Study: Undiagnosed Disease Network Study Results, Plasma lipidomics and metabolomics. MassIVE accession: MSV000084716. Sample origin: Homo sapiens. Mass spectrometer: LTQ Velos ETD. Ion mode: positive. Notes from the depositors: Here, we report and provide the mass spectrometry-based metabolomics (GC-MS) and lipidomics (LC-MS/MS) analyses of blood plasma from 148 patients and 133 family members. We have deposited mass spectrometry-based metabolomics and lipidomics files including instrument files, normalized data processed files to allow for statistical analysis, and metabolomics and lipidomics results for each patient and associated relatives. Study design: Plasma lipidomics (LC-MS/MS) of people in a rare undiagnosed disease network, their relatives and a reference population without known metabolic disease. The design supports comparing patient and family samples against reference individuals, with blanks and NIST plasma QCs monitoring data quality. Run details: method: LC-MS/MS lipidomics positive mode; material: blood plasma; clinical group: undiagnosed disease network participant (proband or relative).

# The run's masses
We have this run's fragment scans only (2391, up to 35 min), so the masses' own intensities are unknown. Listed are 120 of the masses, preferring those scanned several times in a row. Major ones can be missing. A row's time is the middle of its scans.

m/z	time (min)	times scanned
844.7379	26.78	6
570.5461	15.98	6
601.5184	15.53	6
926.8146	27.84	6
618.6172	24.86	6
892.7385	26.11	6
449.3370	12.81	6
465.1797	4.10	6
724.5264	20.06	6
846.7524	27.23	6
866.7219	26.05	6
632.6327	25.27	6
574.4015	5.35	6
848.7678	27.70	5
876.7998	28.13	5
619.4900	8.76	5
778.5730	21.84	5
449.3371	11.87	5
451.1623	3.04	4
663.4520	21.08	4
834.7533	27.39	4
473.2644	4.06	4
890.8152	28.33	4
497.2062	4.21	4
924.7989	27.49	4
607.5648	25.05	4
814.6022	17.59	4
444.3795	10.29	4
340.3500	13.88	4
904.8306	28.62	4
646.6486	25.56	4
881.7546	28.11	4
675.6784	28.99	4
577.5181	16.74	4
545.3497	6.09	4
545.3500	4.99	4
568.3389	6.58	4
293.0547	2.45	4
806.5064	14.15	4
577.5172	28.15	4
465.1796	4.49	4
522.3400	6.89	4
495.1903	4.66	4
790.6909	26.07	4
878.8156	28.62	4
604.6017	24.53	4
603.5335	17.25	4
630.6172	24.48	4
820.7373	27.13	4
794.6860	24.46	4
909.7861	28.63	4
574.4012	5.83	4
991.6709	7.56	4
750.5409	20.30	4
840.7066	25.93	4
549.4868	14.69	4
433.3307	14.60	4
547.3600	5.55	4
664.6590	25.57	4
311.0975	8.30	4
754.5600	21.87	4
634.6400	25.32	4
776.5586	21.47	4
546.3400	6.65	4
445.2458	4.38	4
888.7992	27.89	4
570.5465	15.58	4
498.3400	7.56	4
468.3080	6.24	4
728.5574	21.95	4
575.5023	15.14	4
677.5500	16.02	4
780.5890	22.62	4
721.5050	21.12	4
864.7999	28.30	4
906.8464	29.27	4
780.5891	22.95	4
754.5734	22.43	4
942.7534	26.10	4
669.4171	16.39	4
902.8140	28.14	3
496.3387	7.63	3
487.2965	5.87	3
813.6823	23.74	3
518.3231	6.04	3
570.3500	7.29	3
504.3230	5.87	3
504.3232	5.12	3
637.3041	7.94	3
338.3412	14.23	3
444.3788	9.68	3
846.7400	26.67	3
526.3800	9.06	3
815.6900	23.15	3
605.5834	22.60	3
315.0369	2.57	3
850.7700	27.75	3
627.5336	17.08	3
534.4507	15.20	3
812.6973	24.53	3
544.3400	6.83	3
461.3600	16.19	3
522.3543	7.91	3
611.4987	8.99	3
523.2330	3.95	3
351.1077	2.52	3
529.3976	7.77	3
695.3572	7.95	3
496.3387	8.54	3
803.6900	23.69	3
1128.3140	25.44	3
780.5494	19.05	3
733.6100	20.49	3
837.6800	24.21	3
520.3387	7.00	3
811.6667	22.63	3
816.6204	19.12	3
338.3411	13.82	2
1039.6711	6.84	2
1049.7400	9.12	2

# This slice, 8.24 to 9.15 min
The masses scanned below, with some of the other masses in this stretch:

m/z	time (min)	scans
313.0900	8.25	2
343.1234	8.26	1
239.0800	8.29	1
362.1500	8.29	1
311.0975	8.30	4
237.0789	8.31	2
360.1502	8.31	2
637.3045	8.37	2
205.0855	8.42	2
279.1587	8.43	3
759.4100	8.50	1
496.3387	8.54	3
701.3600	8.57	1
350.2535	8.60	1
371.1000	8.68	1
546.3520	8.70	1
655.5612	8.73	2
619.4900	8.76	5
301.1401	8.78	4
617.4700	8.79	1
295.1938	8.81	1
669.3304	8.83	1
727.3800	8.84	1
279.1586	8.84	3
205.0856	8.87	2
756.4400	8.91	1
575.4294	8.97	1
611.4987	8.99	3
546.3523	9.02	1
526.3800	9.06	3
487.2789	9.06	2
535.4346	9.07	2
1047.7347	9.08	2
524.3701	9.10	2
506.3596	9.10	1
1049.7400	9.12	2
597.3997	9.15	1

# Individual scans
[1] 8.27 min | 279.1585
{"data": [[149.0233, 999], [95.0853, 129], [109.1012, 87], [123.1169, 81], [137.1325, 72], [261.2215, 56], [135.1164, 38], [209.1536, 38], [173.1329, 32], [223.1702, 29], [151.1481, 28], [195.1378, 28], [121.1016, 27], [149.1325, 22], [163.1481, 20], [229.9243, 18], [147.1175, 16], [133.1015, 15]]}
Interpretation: Likely formula C16H22O4 ([M+H]+, ion C16H23O4+). (p = 0.95)

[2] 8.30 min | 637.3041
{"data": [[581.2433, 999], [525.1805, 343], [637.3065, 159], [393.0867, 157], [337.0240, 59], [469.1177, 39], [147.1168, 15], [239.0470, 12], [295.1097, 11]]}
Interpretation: Neutral losses: C4H8 to 581.2433. Ranked ion formulas (unconfirmed): C33H51O8P2+, score 0.42.

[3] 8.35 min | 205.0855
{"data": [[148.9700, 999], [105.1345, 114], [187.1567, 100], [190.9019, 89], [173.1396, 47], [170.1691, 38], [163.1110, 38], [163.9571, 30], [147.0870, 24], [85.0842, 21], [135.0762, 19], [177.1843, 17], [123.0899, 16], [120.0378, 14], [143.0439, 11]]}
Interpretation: Tentative composition C12H13O3+. This scan alone may not settle the call. Some main peaks are unassigned, so the spectrum may be mixed.

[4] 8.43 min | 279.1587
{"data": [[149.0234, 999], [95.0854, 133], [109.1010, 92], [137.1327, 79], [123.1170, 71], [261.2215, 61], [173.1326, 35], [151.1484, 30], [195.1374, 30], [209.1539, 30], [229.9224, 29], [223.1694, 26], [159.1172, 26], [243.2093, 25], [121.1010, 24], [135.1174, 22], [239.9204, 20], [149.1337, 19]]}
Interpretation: Likely formula C16H22O4 ([M+H]+, ion C16H23O4+). (p = 0.95)

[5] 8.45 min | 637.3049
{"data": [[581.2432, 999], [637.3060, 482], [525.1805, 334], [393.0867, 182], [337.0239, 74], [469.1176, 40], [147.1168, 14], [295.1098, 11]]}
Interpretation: Assigned product ions: 581.2432 C25H41O15+, 525.1805 C21H33O15+. Formula C29H48O15 ([M+H]+), rings plus double bonds: 6. No structure assigned.

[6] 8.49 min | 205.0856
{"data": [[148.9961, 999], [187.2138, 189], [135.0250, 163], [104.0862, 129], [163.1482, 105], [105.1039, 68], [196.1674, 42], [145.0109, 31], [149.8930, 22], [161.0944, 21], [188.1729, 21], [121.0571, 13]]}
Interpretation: Tentative composition C12H13O3+. This scan alone may not settle the call. Some main peaks are unassigned, so the spectrum may be mixed.

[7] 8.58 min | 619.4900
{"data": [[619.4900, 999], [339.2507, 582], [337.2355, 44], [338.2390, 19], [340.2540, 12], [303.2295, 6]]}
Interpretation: Tentative composition C36H68NaO6+. (p = 0.61)

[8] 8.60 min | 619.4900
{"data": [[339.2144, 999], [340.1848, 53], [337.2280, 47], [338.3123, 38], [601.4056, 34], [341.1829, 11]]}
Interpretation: Tentative composition C36H68NaO6+. This scan alone may not settle the call. (p = 0.82)

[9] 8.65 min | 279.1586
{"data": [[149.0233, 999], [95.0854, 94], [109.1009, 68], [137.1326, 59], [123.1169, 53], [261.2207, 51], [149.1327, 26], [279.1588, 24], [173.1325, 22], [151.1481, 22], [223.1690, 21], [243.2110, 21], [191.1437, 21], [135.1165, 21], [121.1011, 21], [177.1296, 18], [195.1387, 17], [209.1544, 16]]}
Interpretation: Likely formula C16H22O4 ([M+H]+, ion C16H23O4+). (p = 0.95) Likely class: Benzene and substituted derivatives.

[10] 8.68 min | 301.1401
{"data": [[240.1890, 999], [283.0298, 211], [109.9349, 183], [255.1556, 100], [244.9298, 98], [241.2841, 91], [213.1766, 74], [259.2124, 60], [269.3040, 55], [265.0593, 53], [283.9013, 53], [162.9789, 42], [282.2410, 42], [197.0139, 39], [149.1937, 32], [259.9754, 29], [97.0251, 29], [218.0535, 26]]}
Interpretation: Tentative composition C16H22NaO4+. This scan alone may not settle the call.

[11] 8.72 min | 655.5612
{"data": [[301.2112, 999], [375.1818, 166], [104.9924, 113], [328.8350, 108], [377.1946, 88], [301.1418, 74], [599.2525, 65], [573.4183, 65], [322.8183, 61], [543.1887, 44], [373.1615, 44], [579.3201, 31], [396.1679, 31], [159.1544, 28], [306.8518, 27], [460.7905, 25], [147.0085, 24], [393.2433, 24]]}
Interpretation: Tentative composition C38H75N2O6+. This scan alone may not settle the call. (p = 0.78)

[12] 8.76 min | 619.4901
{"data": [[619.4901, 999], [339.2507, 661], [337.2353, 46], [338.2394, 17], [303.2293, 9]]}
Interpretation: Tentative composition C36H68NaO6+. This scan alone may not settle the call. (p = 0.84)

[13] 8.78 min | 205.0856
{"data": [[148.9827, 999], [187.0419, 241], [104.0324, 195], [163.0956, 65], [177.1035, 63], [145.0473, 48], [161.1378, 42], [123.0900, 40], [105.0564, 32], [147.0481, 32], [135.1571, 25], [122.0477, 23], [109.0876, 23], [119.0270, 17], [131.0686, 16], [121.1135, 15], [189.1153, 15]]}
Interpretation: Tentative composition C12H13O3+. This scan alone may not settle the call. Some main peaks are unassigned, so the spectrum may be mixed.

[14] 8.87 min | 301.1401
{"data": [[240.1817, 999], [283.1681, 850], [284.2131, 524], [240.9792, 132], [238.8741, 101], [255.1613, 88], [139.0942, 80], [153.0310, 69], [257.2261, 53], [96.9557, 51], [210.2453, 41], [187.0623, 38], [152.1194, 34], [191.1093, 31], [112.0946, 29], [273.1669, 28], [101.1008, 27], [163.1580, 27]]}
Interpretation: Composition C16H22NaO4+; not identified further. This scan alone may not settle the call. Some main peaks are unassigned, so the spectrum may be mixed.

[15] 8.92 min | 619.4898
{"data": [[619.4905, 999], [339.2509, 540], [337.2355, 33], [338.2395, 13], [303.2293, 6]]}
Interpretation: Tentative composition C36H68NaO6+. (p = 0.88)

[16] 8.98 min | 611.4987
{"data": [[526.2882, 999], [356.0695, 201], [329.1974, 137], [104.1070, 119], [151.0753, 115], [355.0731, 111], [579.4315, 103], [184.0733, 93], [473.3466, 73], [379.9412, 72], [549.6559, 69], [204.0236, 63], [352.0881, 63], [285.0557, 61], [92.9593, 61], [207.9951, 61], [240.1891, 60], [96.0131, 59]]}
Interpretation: Fragments with one fitting formula: 104.1070 C5H14NO+.

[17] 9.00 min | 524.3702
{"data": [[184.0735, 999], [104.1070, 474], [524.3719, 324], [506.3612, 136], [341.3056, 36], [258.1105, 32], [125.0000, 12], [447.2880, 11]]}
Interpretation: Level 3: LPC 18:0 | C26H54NO7P | [M+H]+.

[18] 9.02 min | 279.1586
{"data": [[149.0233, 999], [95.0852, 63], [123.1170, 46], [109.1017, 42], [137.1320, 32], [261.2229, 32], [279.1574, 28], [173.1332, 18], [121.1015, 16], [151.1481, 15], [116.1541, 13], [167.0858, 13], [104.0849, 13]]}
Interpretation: [M+H]+ of C16H22O4; a weak lead is Dibutyl phthalate, CCCCOC(=O)c1ccccc1C(=O)OCCCC or something close to it. (p = 0.51)

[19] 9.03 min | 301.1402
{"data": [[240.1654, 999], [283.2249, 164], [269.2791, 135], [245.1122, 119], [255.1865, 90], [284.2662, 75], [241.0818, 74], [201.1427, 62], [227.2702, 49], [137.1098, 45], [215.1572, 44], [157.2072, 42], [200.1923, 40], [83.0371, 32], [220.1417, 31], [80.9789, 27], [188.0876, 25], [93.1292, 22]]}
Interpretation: Tentative composition C16H22NaO4+. This scan alone may not settle the call.

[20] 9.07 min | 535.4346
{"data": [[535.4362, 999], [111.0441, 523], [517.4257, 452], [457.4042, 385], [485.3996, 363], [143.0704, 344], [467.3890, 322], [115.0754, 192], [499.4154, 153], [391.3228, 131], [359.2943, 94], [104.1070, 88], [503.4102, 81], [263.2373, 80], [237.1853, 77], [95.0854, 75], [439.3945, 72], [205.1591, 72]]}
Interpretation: Fragment formulas: 517.4257 C33H57O4+, 485.3996 C32H53O3+, 467.3890 C32H51O2+, 457.4042 C31H53O2+, 143.0704 C7H11O3+, 111.0441 C6H7O2+. Tentative composition C33H59O5+. (p = 0.75)

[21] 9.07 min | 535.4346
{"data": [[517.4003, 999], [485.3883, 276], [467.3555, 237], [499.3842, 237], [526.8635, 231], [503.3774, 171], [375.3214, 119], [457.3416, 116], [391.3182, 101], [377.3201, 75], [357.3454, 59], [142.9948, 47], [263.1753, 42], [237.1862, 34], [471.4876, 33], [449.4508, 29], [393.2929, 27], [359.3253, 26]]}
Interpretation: Tentative composition C33H59O5+. This scan alone may not settle the call. Some main peaks are unassigned, so the spectrum may be mixed.

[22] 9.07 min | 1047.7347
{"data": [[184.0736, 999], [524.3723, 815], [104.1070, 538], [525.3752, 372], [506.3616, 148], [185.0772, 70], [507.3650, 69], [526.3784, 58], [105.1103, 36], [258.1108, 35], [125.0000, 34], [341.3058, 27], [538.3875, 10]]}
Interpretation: Elutes with scan 17, and the two masses fit one molecule, C26H54NO7P, as [M+H]+ there and [2M+H]+ here. The ion is then C52H109N2O14P2+.

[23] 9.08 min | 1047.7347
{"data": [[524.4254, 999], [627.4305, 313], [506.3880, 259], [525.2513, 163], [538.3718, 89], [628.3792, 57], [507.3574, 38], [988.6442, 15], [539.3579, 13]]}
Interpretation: Elutes with scan 17, and the two masses fit one molecule, C26H54NO7P, as [M+H]+ there and [2M+H]+ here. So this ion is probably C52H109N2O14P2+.

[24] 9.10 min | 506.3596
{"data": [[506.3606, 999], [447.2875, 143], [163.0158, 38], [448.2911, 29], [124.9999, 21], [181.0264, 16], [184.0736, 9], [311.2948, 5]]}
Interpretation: LPC O-18:2, C26H52NO6P, [M+H]+ (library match).

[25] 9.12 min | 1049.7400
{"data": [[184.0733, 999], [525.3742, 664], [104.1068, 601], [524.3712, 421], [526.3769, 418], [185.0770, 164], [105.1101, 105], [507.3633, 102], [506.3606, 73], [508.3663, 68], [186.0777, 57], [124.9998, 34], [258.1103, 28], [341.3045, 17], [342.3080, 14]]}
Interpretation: Tentative composition C52H109N2O14P2+. What was isolated is the M+2 isotope of that ion.

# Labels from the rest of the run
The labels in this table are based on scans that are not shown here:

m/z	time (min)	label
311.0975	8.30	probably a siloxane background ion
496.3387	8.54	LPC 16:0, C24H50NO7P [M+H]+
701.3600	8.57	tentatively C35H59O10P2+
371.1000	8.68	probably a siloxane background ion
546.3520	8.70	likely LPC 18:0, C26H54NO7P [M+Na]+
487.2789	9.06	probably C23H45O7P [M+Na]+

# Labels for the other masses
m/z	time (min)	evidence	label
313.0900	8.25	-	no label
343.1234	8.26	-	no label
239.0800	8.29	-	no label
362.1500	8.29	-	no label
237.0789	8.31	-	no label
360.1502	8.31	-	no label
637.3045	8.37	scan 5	probably C29H48O15 [M+H]+
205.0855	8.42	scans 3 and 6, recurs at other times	tentatively C12H13O3+ (the spectrum may be mixed) (perhaps background, or a peak's tail)
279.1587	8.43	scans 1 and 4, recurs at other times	probably C16H22O4 [M+H]+ (perhaps background, or a peak's tail)
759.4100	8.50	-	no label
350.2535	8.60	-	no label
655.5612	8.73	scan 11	tentatively C38H75N2O6+
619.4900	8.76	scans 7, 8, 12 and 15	tentatively C36H68NaO6+
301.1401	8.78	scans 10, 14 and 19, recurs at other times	tentatively C16H22NaO4+ (perhaps background, or a peak's tail)
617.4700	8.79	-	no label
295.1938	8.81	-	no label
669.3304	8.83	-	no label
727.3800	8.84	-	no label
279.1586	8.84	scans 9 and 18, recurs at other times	tentatively Dibutyl phthalate or an isomer, C16H22O4 [M+H]+, usually a lab contaminant (perhaps background, or a peak's tail)
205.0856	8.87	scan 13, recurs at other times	tentatively C12H13O3+ (the spectrum may be mixed) (perhaps background, or a peak's tail)
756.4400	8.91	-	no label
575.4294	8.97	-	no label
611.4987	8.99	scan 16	no label
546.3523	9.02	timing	probably [M+Na]+ of the molecule that gives 524.3701 (LPC 18:0)
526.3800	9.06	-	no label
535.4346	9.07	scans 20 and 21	tentatively C33H59O5+
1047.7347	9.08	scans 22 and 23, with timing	probably [2M+H]+ of the molecule that gives 524.3701 (LPC 18:0)
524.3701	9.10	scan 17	LPC 18:0, C26H54NO7P [M+H]+
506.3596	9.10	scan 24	putatively LPC O-18:2, C26H52NO6P [M+H]+
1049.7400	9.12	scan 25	perhaps an isotope peak of C52H109N2O14P2+
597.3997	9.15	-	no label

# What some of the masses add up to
- At 9.10 min, 3 masses probably come from one molecule, LPC 18:0 (C26H54NO7P): 524.3701 [M+H]+, 546.3523 [M+Na]+ and 1047.7347 [2M+H]+.